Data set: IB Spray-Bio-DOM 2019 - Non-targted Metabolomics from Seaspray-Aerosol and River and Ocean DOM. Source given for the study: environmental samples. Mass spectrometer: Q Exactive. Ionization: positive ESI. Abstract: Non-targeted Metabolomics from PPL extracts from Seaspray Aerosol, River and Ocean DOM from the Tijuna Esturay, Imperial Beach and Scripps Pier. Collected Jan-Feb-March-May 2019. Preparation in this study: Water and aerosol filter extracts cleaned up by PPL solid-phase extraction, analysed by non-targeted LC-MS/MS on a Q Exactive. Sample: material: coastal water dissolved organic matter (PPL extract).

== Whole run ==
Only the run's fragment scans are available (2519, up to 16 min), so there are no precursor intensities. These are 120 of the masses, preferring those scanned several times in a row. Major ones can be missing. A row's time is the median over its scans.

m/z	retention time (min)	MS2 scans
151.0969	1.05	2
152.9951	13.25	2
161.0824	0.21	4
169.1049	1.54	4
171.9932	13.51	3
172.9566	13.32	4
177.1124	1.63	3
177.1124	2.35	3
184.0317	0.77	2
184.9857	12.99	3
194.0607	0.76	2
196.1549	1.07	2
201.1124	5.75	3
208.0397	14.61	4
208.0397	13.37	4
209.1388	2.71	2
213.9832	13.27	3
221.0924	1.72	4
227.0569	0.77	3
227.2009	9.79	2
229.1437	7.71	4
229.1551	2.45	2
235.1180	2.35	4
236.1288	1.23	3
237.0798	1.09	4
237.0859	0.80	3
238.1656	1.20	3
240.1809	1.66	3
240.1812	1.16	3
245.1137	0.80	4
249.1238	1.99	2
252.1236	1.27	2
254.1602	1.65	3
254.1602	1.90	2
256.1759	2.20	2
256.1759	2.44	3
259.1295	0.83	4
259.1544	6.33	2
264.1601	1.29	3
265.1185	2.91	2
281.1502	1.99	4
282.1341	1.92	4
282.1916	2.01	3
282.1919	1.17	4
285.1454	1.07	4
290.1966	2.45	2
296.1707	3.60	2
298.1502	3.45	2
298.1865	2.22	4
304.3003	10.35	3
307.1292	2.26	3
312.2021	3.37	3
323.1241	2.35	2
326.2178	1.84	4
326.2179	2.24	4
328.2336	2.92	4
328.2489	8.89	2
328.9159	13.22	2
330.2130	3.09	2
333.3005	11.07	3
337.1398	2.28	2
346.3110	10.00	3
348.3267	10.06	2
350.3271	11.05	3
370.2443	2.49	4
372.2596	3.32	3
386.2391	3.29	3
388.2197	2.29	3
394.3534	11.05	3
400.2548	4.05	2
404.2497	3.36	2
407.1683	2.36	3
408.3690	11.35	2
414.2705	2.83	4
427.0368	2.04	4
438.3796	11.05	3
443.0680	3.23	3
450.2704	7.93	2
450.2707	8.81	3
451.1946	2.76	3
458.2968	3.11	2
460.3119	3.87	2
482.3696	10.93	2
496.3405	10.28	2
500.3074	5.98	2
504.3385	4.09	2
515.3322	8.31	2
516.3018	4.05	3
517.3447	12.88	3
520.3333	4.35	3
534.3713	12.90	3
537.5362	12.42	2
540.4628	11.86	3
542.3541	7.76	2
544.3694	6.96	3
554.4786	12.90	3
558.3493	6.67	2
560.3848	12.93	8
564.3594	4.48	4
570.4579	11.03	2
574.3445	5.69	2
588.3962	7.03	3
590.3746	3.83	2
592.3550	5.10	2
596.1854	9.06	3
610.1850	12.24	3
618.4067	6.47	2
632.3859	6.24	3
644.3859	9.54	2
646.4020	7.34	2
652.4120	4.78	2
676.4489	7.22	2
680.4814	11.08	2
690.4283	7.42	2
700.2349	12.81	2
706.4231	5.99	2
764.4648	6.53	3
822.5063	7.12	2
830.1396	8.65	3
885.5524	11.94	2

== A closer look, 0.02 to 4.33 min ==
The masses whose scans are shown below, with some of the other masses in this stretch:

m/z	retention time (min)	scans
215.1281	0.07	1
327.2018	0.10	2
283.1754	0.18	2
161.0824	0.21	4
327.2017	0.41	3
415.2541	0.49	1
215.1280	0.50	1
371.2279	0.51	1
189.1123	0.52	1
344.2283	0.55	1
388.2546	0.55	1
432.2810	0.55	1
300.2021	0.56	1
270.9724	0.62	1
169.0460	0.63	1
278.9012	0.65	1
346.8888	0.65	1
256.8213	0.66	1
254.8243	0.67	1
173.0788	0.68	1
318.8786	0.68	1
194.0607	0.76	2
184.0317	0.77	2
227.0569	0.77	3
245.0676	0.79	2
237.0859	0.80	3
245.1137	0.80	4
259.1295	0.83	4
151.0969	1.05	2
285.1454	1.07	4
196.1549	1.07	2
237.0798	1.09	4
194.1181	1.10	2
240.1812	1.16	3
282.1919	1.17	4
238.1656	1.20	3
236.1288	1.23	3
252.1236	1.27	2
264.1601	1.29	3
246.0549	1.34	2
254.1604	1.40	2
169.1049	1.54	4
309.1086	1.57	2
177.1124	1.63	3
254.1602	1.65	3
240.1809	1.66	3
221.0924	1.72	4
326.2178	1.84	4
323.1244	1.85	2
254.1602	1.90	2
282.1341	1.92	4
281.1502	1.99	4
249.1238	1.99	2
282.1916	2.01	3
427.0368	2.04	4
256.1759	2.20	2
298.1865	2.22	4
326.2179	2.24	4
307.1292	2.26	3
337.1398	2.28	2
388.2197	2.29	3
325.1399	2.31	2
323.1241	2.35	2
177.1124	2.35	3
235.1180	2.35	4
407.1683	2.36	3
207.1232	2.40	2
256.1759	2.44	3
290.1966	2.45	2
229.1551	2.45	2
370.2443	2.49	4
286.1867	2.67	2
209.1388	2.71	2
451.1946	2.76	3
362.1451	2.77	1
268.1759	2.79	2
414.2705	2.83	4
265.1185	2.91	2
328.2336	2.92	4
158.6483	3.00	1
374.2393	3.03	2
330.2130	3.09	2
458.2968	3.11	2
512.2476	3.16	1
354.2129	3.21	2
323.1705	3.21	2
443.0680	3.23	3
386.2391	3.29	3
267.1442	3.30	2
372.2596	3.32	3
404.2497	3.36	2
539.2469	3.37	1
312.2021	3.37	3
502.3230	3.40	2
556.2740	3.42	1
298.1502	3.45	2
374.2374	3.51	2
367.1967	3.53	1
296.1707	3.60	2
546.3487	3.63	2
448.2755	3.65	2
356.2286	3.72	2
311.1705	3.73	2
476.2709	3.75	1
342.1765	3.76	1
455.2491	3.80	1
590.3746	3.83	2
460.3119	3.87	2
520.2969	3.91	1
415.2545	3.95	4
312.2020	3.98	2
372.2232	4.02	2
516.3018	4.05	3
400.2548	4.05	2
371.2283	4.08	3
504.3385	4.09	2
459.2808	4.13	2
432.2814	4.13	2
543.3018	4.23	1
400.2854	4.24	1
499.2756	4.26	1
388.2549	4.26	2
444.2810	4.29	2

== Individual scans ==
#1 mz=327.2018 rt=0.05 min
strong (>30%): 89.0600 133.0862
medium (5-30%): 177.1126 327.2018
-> C14H30O8, seen as [M+H]+; assigned to heptaethylene glycol, OCCOCCOCCOCCOCCOCCOCCO. Estimated probability 0.98. Class: Organooxygen compounds.
Peak assignments: 89.0600 C4H9O2+ from *CCOCCO; 327.2018 precursor
Structure candidates for C14H30O8 [M+H]+, most likely first: heptaethylene glycol, OCCOCCOCCOCCOCCOCCOCCO: 0.98; none of these: 0.02

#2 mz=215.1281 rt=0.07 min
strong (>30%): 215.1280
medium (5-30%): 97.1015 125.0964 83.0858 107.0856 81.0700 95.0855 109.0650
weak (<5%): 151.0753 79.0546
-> The ion is C11H19O4+. Estimated probability 1.00.
Peak assignments: 79.0546 C6H7+; 81.0700 C6H9+; 83.0858 C6H11+; 95.0855 C7H11+; 97.1015 C7H13+; 107.0856 C8H11+; 109.0650 C7H9O+; 125.0964 C8H13O+ loss of C3H6O3; 151.0753 C9H11O2+; 215.1280 precursor

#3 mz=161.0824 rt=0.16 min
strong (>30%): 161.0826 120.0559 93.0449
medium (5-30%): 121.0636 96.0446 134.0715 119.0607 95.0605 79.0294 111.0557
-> The ion is C8H9N4+. Estimated probability 0.97.
Peak assignments: 79.0294 C4H3N2+ loss of C4H6N2; 93.0449 C5H5N2+ loss of C3H4N2; 95.0605 C5H7N2+ loss of C3H2N2; 119.0607 C7H7N2+ loss of CH2N2; 120.0559 C6H6N3+ loss of C2H3N; 121.0636 C6H7N3+•; 134.0715 C7H8N3+ loss of HCN; 161.0826 precursor

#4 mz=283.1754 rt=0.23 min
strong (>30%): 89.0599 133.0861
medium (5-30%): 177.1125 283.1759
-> Neutral formula C12H26O7 ([M+H]+); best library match Hexaethylene glycol, SMILES C(O)COCCOCCOCCOCCOCCO.
Peak assignments: 89.0599 C4H9O2+ from *CCOCCO; 283.1759 precursor

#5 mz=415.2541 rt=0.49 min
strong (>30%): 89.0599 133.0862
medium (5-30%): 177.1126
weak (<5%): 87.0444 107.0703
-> [M+H]+ of C18H38O10. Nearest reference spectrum Nonaethylene glycol, OCCOCCOCCOCCOCCOCCOCCOCCOCCO; the fit is partial, so an isomer is as likely.
Peak assignments: 87.0444 C4H7O2+; 89.0599 C4H9O2+; 107.0703 C4H11O3+

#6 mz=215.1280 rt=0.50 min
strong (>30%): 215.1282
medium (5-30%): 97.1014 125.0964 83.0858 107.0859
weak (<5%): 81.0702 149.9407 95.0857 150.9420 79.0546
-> The ion is C11H19O4+. Estimated probability 1.00.
Peak assignments: 79.0546 C6H7+; 81.0702 C6H9+; 83.0858 C6H11+; 95.0857 C7H11+; 97.1014 C7H13+; 107.0859 C8H11+; 125.0964 C8H13O+ loss of C3H6O3; 215.1282 precursor

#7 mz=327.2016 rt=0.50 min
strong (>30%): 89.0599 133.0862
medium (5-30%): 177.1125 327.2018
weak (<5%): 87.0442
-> The ion is C14H31O8+. Estimated probability 1.00. Class: Organooxygen compounds.
Peak assignments: 89.0599 C4H9O2+; 327.2018 precursor

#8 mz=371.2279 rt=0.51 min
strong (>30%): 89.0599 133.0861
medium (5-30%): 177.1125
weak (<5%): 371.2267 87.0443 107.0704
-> The ion is C16H35O9+. Estimated probability 0.99.
Peak assignments: 89.0599 C4H9O2+; 371.2267 precursor

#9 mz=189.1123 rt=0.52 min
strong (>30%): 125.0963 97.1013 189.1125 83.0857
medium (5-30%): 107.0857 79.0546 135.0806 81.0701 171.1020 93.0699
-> Ion C9H17O4+, likely [M+H]+ of C9H16O4; structure open. Estimated probability 0.95.
Peak assignments: 79.0546 C6H7+; 81.0701 C6H9+; 83.0857 C6H11+; 93.0699 C7H9+; 97.1013 C7H13+ loss of C2H4O4; 107.0857 C8H11+; 125.0963 C8H13O+ loss of CH2O2 + H2O; 135.0806 C9H11O+ loss of 3 H2O; 171.1020 C9H15O3+ loss of H2O; 189.1125 precursor
Structure candidates for C9H16O4 [M+H]+, most likely first: Azelaic acid, O=C(O)CCCCCCCC(=O)O: 0.25; 3-ethylheptanedioic acid, CCC(CCCC(=O)O)CC(=O)O: 0.03; 3,4-dimethylheptanedioic acid, CC(CCC(=O)O)C(C)CC(=O)O: 0.03; none of these: 0.69

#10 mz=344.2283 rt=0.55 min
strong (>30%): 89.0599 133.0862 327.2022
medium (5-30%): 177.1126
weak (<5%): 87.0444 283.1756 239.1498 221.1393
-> [M+NH4]+ of C14H30O8: heptaethylene glycol, OCCOCCOCCOCCOCCOCCOCCO, or an isomer much like it. Estimated probability 0.98. Class: Organooxygen compounds.
Peak assignments: 87.0444 C4H7O2+; 89.0599 C4H9O2+; 283.1756 C12H27O7+ loss of C2H7NO; 327.2022 C14H31O8+ loss of NH3
Structure candidates for C14H30O8 [M+NH4]+, most likely first: heptaethylene glycol, OCCOCCOCCOCCOCCOCCOCCO: 0.48; none of these: 0.52

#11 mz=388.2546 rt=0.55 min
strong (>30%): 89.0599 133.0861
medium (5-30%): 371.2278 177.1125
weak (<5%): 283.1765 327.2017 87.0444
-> [M+NH4]+ of C16H34O9: Octaethylene glycol, OCCOCCOCCOCCOCCOCCOCCOCCO, or an isomer much like it. Estimated probability 0.93. Class: Organooxygen compounds.
Peak assignments: 89.0599 C4H9O2+; 283.1765 C12H27O7+; 371.2278 C16H35O9+ loss of NH3
Structure candidates for C16H34O9 [M+NH4]+, most likely first: Octaethylene glycol, OCCOCCOCCOCCOCCOCCOCCOCCO: 0.46; none of these: 0.54

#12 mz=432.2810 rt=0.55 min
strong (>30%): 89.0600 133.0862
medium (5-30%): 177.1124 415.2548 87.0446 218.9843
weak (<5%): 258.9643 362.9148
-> [M+NH4]+ of C18H38O10: Nonaethylene glycol, OCCOCCOCCOCCOCCOCCOCCOCCOCCO, or an isomer much like it. Estimated probability 0.94.
Peak assignments: 87.0446 C4H7O2+; 89.0600 C4H9O2+; 415.2548 C18H39O10+ loss of NH3
Structure candidates for C18H38O10 [M+NH4]+, most likely first: Nonaethylene glycol, OCCOCCOCCOCCOCCOCCOCCOCCOCCO: 0.44; none of these: 0.56

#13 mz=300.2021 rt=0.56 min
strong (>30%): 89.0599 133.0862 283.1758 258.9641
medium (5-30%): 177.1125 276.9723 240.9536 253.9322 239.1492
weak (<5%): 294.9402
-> [M+NH4]+ of C12H26O7: Hexaethylene glycol, OCCOCCOCCOCCOCCOCCO, or an isomer much like it. Estimated probability 0.91. Class: Organooxygen compounds.
Peak assignments: 89.0599 C4H9O2+; 239.1492 C10H23O6+ loss of C2H7NO; 283.1758 C12H27O7+ loss of NH3
Structure candidates for C12H26O7 [M+NH4]+, most likely first: Hexaethylene glycol, OCCOCCOCCOCCOCCOCCO: 0.46; none of these: 0.54

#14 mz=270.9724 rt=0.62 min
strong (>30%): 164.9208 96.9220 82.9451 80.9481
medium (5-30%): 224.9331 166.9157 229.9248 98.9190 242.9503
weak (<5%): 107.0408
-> Likely inorganic or metal-containing ion. Estimated probability 0.80.

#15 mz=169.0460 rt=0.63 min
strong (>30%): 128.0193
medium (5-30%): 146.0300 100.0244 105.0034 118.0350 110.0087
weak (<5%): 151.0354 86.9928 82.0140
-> Reads as magnesium adduct ion (MgC5H9N2O3+). Estimated probability 0.93.

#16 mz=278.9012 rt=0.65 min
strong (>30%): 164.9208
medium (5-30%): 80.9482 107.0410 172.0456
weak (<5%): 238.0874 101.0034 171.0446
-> Likely inorganic or metal-containing ion. This scan alone may not settle the call. Estimated probability 0.78.

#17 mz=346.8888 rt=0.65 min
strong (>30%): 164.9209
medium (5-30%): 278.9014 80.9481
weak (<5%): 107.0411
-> Likely inorganic or metal-containing ion. Estimated probability 0.80.

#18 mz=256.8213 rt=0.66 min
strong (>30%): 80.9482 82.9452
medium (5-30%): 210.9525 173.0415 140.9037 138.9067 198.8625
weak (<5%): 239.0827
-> Likely inorganic or metal-containing ion. Estimated probability 0.80.

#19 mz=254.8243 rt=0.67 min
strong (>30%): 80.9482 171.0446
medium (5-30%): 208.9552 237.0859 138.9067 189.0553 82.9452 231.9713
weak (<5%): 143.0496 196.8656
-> Reads as salt cluster ion (Cl4Na5+). Estimated probability 0.96.

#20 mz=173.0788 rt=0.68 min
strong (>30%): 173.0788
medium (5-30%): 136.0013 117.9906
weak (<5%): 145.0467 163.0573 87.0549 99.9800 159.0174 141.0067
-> Tentative composition C6H14NaO4+. This scan alone may not settle the call.

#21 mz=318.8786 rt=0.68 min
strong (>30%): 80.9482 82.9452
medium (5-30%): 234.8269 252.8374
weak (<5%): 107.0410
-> Likely inorganic or metal-containing ion. Estimated probability 0.80.

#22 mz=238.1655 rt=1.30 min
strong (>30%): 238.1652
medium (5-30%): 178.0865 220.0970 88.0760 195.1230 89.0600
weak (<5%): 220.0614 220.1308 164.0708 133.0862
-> The ion is C10H24NO5+. This scan alone may not settle the call.

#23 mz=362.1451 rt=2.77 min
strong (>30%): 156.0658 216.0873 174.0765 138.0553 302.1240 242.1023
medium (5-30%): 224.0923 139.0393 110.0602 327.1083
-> The ion is C15H24NO9+. Estimated probability 0.97.
Peak assignments: 110.0602 C6H8NO+; 138.0553 C7H8NO2+; 139.0393 C7H7O3+; 156.0658 C7H10NO3+; 174.0765 C7H12NO4+; 216.0873 C9H14NO5+; 224.0923 C11H14NO4+; 242.1023 C11H16NO5+; 302.1240 C13H20NO7+ loss of C2H4O2; 327.1083 C15H19O8+ loss of H2O + NH3

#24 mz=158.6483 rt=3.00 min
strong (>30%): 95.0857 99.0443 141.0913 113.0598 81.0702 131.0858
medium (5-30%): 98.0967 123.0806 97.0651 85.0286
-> Not annotated.

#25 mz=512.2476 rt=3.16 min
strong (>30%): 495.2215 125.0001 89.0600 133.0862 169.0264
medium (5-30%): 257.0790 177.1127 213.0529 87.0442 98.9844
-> Ion C18H43NO13P+, likely [M+NH4]+ of C18H39O13P; structure open. Estimated probability 0.98. Class: Organic phosphoric acids and derivatives.
Peak assignments: 87.0442 C4H7O2+; 89.0600 C4H9O2+; 98.9844 H4O4P+; 125.0001 C2H6O4P+; 169.0264 C4H10O5P+; 213.0529 C6H14O6P+; 257.0790 C8H18O7P+; 495.2215 C18H40O13P+ loss of NH3
Structure candidates for C18H39O13P [M+NH4]+, most likely first: O=P(O)(O)OCCOCCOCCOCCOCCOCCOCCOCCOCCO (in silico): 0.22; none of these: 0.78

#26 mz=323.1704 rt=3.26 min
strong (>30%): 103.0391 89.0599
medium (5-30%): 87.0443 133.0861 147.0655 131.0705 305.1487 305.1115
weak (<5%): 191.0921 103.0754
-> The ion is C14H27O8+. Estimated probability 1.00.
Peak assignments: 87.0443 C4H7O2+; 89.0599 C4H9O2+; 103.0391 C4H7O3+; 131.0705 C6H11O3+; 147.0655 C6H11O4+; 191.0921 C8H15O5+
Structure candidates for C14H26O8 [M+H]+, most likely first: 1,4,7,10,13,16,19-heptaoxacyclohenicosan-2-one, O=C1COCCOCCOCCOCCOCCOCCO1: 0.43; none of these: 0.57

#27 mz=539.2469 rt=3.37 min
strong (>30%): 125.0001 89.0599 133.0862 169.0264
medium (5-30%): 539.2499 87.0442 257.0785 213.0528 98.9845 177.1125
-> Ion C20H44O14P+, likely [M+H]+ of C20H43O14P; structure open. Estimated probability 0.95. Class: Organic phosphoric acids and derivatives.
Peak assignments: 87.0442 C4H7O2+; 89.0599 C4H9O2+; 98.9845 H4O4P+; 125.0001 C2H6O4P+; 169.0264 C4H10O5P+; 213.0528 C6H14O6P+; 257.0785 C8H18O7P+; 539.2499 precursor
Structure candidates for C20H43O14P [M+H]+, most likely first: O=P(O)(O)OCCOCCOCCOCCOCCOCCOCCOCCOCCOCCO (in silico): 0.09; O=P(O)(OCCOCCOCCOCCOCCO)OCCOCCOCCOCCOCCO (in silico): 0.08; none of these: 0.83

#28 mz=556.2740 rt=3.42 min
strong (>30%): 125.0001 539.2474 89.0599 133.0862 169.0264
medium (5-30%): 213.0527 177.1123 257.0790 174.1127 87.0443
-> Elutes with scan 27, and the two masses fit one molecule, C20H43O14P, as [M+H]+ there and [M+NH4]+ here. That would make the ion C20H47NO14P+.
Peak assignments: 87.0443 C4H7O2+; 89.0599 C4H9O2+; 125.0001 C2H6O4P+; 169.0264 C4H10O5P+; 174.1127 C8H16NO3+; 213.0527 C6H14O6P+; 257.0790 C8H18O7P+; 539.2474 C20H44O14P+ loss of NH3
Structure candidates for C20H43O14P [M+NH4]+, most likely first: O=P(O)(O)OCCOCCOCCOCCOCCOCCOCCOCCOCCOCCO (in silico): 0.14; O=P(O)(OCCOCCOCCOCCOCCO)OCCOCCOCCOCCOCCO (in silico): 0.05; none of these: 0.81

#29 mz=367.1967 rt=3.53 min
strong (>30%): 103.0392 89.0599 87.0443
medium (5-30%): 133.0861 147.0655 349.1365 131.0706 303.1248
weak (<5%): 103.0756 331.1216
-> The ion is C16H31O9+. Estimated probability 0.93.
Peak assignments: 87.0443 C4H7O2+; 89.0599 C4H9O2+; 103.0392 C4H7O3+; 103.0756 C5H11O2+; 131.0706 C6H11O3+; 147.0655 C6H11O4+

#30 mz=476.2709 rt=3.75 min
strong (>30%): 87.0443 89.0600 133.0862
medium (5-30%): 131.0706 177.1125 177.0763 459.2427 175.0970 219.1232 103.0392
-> Ion C19H42NO12+, likely [M+NH4]+ of C19H38O12; structure open. Estimated probability 0.97.
Peak assignments: 87.0443 C4H7O2+; 89.0600 C4H9O2+; 103.0392 C4H7O3+; 131.0706 C6H11O3+; 175.0970 C8H15O4+; 177.0763 C7H13O5+; 219.1232 C10H19O5+

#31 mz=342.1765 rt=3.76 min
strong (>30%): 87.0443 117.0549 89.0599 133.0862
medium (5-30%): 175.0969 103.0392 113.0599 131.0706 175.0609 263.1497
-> Tentative composition C13H28NO9+. Estimated probability 0.55.
Peak assignments: 87.0443 C4H7O2+; 89.0599 C4H9O2+; 103.0392 C4H7O3+; 113.0599 C6H9O2+; 117.0549 C5H9O3+; 131.0706 C6H11O3+; 175.0609 C7H11O5+; 175.0969 C8H15O4+; 263.1497 C12H23O6+ loss of CH5NO3

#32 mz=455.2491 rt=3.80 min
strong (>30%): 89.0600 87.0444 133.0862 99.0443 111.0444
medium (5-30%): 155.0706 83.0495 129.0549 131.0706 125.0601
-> The ion is C20H39O11+. Estimated probability 0.94.
Peak assignments: 83.0495 C5H7O+; 87.0444 C4H7O2+; 89.0600 C4H9O2+; 99.0443 C5H7O2+; 111.0444 C6H7O2+; 125.0601 C7H9O2+; 129.0549 C6H9O3+; 131.0706 C6H11O3+; 155.0706 C8H11O3+

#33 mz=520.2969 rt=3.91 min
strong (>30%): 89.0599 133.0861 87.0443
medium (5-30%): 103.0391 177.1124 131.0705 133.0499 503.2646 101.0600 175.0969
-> Ion C21H46NO13+, likely [M+NH4]+ of C21H42O13; structure open. Estimated probability 0.97.
Peak assignments: 87.0443 C4H7O2+; 89.0599 C4H9O2+; 101.0600 C5H9O2+; 103.0391 C4H7O3+; 131.0705 C6H11O3+; 133.0499 C5H9O4+; 175.0969 C8H15O4+

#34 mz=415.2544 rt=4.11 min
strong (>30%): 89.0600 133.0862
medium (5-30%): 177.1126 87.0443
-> [M+H]+ of C18H38O10; best candidate, uncertain: Nonaethylene glycol, OCCOCCOCCOCCOCCOCCOCCOCCOCCO. Estimated probability 0.65. Class: Organooxygen compounds.
Peak assignments: 87.0443 C4H7O2+; 89.0600 C4H9O2+
Structure candidates for C18H38O10 [M+H]+, most likely first: Nonaethylene glycol, OCCOCCOCCOCCOCCOCCOCCOCCOCCO: 0.65; none of these: 0.35

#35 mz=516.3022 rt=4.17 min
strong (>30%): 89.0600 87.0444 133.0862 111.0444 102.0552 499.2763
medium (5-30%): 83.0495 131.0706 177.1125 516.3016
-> Tentative composition C22H46NO12+. Estimated probability 0.69.
Peak assignments: 83.0495 C5H7O+; 87.0444 C4H7O2+; 89.0600 C4H9O2+; 111.0444 C6H7O2+; 131.0706 C6H11O3+; 499.2763 C22H43O12+ loss of NH3; 516.3016 precursor

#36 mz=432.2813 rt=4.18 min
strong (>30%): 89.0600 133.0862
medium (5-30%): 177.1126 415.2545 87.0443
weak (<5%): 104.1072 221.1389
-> [M+NH4]+ of C18H38O10, probably Nonaethylene glycol, OCCOCCOCCOCCOCCOCCOCCOCCOCCO. Estimated probability 0.72.
Peak assignments: 87.0443 C4H7O2+; 89.0600 C4H9O2+ from *CCOCCO; 415.2545 C18H39O10+ loss of NH3
Structure candidates for C18H38O10 [M+NH4]+, most likely first: Nonaethylene glycol, OCCOCCOCCOCCOCCOCCOCCOCCOCCO: 0.72; none of these: 0.28

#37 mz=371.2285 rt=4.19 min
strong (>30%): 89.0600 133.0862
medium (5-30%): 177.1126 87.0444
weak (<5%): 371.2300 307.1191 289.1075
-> [M+H]+ of C16H34O9; best candidate, uncertain: Octaethylene glycol, OCCOCCOCCOCCOCCOCCOCCOCCO. Estimated probability 0.63.
Peak assignments: 87.0444 C4H7O2+; 89.0600 C4H9O2+; 371.2300 precursor
Structure candidates for C16H34O9 [M+H]+, most likely first: Octaethylene glycol, OCCOCCOCCOCCOCCOCCOCCOCCO: 0.63; none of these: 0.37

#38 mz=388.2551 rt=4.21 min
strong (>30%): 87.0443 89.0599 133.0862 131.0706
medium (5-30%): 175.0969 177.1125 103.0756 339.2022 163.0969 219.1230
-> [M+NH4]+ of C16H34O9; a weak lead is COC(COCCOCCOCCOCCOCCOCCO)OC or something close to it. Estimated probability 0.51. Class: Organooxygen compounds.
Peak assignments: 87.0443 C4H7O2+; 89.0599 C4H9O2+; 103.0756 C5H11O2+; 131.0706 C6H11O3+; 163.0969 C7H15O4+; 175.0969 C8H15O4+; 339.2022 C15H31O8+

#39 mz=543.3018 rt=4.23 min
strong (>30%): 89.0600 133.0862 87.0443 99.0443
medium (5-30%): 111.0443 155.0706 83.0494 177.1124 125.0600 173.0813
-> The ion is C24H47O13+. Estimated probability 0.97.
Peak assignments: 83.0494 C5H7O+; 87.0443 C4H7O2+; 89.0600 C4H9O2+; 99.0443 C5H7O2+; 111.0443 C6H7O2+; 125.0600 C7H9O2+; 155.0706 C8H11O3+; 173.0813 C8H13O4+

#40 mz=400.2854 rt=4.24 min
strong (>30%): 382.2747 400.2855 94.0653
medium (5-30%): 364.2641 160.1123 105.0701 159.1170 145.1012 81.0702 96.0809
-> Ion C25H38NO3+, likely [M+H]+ of C25H37NO3; structure open. Estimated probability 0.83.
Peak assignments: 81.0702 C6H9+; 94.0653 C6H8N+; 96.0809 C6H10N+; 105.0701 C8H9+; 145.1012 C11H13+; 159.1170 C12H15+; 160.1123 C11H14N+; 364.2641 C25H34NO+ loss of 2 H2O; 382.2747 C25H36NO2+ loss of H2O; 400.2855 precursor

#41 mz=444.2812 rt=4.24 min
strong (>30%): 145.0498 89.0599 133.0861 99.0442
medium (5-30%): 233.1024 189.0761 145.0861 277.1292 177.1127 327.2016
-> Ion C19H42NO10+, likely [M+NH4]+ of C19H38O10; structure open. Estimated probability 0.76.
Peak assignments: 89.0599 C4H9O2+; 99.0442 C5H7O2+; 145.0498 C6H9O4+; 145.0861 C7H13O3+; 189.0761 C8H13O5+; 233.1024 C10H17O6+; 327.2016 C14H31O8+
Structure candidates for C19H38O10 [M+NH4]+, most likely first: CCOC(=O)CCOCCOCCOCCOCCOCCOCCOCCO: 0.07; OCCOCCOCCOCCOCCOCCOCCOCCOCC1CO1: 0.04; none of these: 0.89

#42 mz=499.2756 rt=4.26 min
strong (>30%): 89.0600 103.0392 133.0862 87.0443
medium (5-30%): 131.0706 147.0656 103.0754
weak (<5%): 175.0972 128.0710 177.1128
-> The ion is C22H43O12+. Estimated probability 0.98.
Peak assignments: 87.0443 C4H7O2+; 89.0600 C4H9O2+; 103.0392 C4H7O3+; 103.0754 C5H11O2+; 131.0706 C6H11O3+; 147.0656 C6H11O4+; 175.0972 C8H15O4+

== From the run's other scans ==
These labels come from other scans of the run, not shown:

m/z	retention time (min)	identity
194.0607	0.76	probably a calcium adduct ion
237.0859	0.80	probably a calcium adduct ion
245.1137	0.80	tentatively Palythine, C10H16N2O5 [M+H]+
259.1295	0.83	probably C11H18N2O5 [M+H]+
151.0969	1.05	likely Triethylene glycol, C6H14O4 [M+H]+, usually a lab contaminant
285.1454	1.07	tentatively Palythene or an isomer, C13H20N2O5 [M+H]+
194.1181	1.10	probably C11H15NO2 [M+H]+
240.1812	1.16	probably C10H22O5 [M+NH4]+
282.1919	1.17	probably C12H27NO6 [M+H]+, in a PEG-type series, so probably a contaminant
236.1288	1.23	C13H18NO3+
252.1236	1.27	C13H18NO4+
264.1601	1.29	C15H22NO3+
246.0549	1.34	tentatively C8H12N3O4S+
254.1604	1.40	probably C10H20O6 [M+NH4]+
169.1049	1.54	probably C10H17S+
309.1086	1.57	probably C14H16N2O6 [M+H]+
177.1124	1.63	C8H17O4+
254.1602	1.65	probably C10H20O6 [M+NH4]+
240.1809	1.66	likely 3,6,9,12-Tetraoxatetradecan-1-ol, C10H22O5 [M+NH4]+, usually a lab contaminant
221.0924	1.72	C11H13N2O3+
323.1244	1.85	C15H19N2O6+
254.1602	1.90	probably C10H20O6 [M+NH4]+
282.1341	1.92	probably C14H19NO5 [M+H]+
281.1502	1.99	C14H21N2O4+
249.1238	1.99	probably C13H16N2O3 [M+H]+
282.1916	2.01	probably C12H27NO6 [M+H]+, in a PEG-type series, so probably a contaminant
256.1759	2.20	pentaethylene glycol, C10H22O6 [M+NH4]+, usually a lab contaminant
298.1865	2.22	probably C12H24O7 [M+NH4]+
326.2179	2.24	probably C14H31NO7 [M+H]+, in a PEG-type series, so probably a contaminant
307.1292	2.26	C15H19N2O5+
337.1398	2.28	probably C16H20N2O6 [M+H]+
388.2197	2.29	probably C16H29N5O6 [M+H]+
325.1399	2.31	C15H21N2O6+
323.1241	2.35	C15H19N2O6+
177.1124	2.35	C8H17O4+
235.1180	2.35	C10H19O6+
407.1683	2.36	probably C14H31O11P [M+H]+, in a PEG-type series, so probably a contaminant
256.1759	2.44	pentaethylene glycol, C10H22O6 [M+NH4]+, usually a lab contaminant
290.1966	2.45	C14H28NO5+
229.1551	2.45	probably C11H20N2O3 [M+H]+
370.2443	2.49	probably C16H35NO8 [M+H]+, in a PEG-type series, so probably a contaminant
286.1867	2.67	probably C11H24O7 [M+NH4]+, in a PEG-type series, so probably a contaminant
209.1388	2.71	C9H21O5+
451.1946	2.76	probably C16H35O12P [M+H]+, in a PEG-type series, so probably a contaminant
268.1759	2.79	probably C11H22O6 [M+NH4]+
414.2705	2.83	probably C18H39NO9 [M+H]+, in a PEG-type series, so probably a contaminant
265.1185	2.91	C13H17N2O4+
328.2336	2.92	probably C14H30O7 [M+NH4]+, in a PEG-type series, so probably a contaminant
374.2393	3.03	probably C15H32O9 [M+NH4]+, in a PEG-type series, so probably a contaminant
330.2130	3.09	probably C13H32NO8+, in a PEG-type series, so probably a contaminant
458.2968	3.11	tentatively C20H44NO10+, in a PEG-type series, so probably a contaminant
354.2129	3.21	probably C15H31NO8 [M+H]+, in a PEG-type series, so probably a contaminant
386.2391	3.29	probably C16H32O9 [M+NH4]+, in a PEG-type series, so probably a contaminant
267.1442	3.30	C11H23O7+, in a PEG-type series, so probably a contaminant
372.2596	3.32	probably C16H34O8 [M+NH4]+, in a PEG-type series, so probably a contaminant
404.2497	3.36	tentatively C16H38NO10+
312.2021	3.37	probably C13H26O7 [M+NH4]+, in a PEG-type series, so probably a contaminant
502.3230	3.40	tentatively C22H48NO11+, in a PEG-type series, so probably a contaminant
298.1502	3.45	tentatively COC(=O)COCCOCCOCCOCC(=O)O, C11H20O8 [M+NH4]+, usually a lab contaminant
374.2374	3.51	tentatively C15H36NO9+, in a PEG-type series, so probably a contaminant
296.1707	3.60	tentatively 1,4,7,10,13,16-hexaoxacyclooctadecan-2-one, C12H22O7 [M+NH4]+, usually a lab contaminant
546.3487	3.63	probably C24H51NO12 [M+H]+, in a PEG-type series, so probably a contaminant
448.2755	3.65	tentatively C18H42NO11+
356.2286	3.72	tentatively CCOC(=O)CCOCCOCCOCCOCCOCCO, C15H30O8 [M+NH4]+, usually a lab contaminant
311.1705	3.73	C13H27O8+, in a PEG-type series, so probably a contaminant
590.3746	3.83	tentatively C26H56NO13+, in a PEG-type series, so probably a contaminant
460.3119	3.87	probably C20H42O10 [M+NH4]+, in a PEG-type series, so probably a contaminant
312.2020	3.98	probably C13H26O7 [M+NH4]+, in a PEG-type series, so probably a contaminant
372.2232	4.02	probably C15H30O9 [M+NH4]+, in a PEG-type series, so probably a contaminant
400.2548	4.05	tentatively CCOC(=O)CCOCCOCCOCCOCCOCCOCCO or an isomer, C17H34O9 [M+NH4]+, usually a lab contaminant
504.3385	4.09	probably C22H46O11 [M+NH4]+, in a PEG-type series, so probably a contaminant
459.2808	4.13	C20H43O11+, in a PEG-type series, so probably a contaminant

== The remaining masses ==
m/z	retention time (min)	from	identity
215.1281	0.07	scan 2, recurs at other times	C11H19O4+ (perhaps background, or a peak's tail)
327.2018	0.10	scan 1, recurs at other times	heptaethylene glycol, C14H30O8 [M+H]+, usually a lab contaminant (perhaps background, or a peak's tail)
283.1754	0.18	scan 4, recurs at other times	putatively Hexaethylene glycol, C12H26O7 [M+H]+, usually a lab contaminant (perhaps background, or a peak's tail)
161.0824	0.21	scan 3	C8H9N4+
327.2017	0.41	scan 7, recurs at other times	C14H31O8+ (perhaps background, or a peak's tail)
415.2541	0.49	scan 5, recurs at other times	tentatively Nonaethylene glycol or an isomer, C18H38O10 [M+H]+, usually a lab contaminant (perhaps background, or a peak's tail)
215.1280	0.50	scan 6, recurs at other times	C11H19O4+ (perhaps background, or a peak's tail)
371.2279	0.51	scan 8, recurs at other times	C16H35O9+ (perhaps background, or a peak's tail)
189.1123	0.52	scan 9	probably C9H16O4 [M+H]+
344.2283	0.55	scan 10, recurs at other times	heptaethylene glycol or an isomer, C14H30O8 [M+NH4]+, usually a lab contaminant (perhaps background, or a peak's tail)
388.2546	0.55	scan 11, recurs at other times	Octaethylene glycol or an isomer, C16H34O9 [M+NH4]+, usually a lab contaminant (perhaps background, or a peak's tail)
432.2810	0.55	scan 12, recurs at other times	Nonaethylene glycol or an isomer, C18H38O10 [M+NH4]+, usually a lab contaminant (perhaps background, or a peak's tail)
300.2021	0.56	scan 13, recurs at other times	Hexaethylene glycol or an isomer, C12H26O7 [M+NH4]+, usually a lab contaminant (perhaps background, or a peak's tail)
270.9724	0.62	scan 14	probably an inorganic or metal-containing ion
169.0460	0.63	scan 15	probably a magnesium adduct ion
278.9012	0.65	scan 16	probably an inorganic or metal-containing ion
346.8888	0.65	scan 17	probably an inorganic or metal-containing ion
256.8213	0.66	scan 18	probably an inorganic or metal-containing ion
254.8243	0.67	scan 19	probably a salt cluster ion
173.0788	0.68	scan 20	tentatively C6H14NaO4+
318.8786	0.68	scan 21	probably an inorganic or metal-containing ion
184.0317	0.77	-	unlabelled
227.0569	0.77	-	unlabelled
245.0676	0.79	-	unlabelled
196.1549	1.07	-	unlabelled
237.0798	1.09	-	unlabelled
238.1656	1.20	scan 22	probably C10H24NO5+, in a PEG-type series, so probably a contaminant
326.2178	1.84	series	probably a PEG-type polymer or detergent, one of a series with steps of C2H4O
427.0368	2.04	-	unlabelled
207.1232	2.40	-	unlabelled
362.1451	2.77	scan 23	C15H24NO9+
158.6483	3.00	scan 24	unlabelled
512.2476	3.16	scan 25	probably C18H39O13P [M+NH4]+
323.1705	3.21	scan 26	C14H27O8+, in a PEG-type series, so probably a contaminant
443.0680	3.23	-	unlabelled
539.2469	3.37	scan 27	probably C20H43O14P [M+H]+, in a PEG-type series, so probably a contaminant
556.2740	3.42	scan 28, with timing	probably [M+NH4]+ of the molecule that gives 539.2469 (C20H43O14P), in a PEG-type series, so probably a contaminant
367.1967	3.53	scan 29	C16H31O9+, in a PEG-type series, so probably a contaminant
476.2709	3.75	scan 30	probably C19H38O12 [M+NH4]+, in a PEG-type series, so probably a contaminant
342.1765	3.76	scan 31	tentatively C13H28NO9+
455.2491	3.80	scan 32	C20H39O11+, in a PEG-type series, so probably a contaminant
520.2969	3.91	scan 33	probably C21H42O13 [M+NH4]+, in a PEG-type series, so probably a contaminant
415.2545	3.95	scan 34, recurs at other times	tentatively Nonaethylene glycol, C18H38O10 [M+H]+, usually a lab contaminant (perhaps background, or a peak's tail)
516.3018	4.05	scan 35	tentatively C22H46NO12+, in a PEG-type series, so probably a contaminant
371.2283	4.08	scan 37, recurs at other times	tentatively Octaethylene glycol, C16H34O9 [M+H]+, usually a lab contaminant (perhaps background, or a peak's tail)
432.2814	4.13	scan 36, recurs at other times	likely Nonaethylene glycol, C18H38O10 [M+NH4]+, usually a lab contaminant (perhaps background, or a peak's tail)
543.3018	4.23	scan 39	C24H47O13+, in a PEG-type series, so probably a contaminant
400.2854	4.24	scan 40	probably C25H37NO3 [M+H]+
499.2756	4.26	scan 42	C22H43O12+, in a PEG-type series, so probably a contaminant
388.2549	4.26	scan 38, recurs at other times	tentatively COC(COCCOCCOCCOCCOCCOCCO)OC or an isomer, C16H34O9 [M+NH4]+, usually a lab contaminant (perhaps background, or a peak's tail)
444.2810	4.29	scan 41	probably C19H38O10 [M+NH4]+, in a PEG-type series, so probably a contaminant

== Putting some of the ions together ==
- At 3.37 min, 2 masses probably come from one molecule, C20H43O14P, in a PEG-type series, so probably a contaminant: 539.2469 [M+H]+ and 556.2740 [M+NH4]+.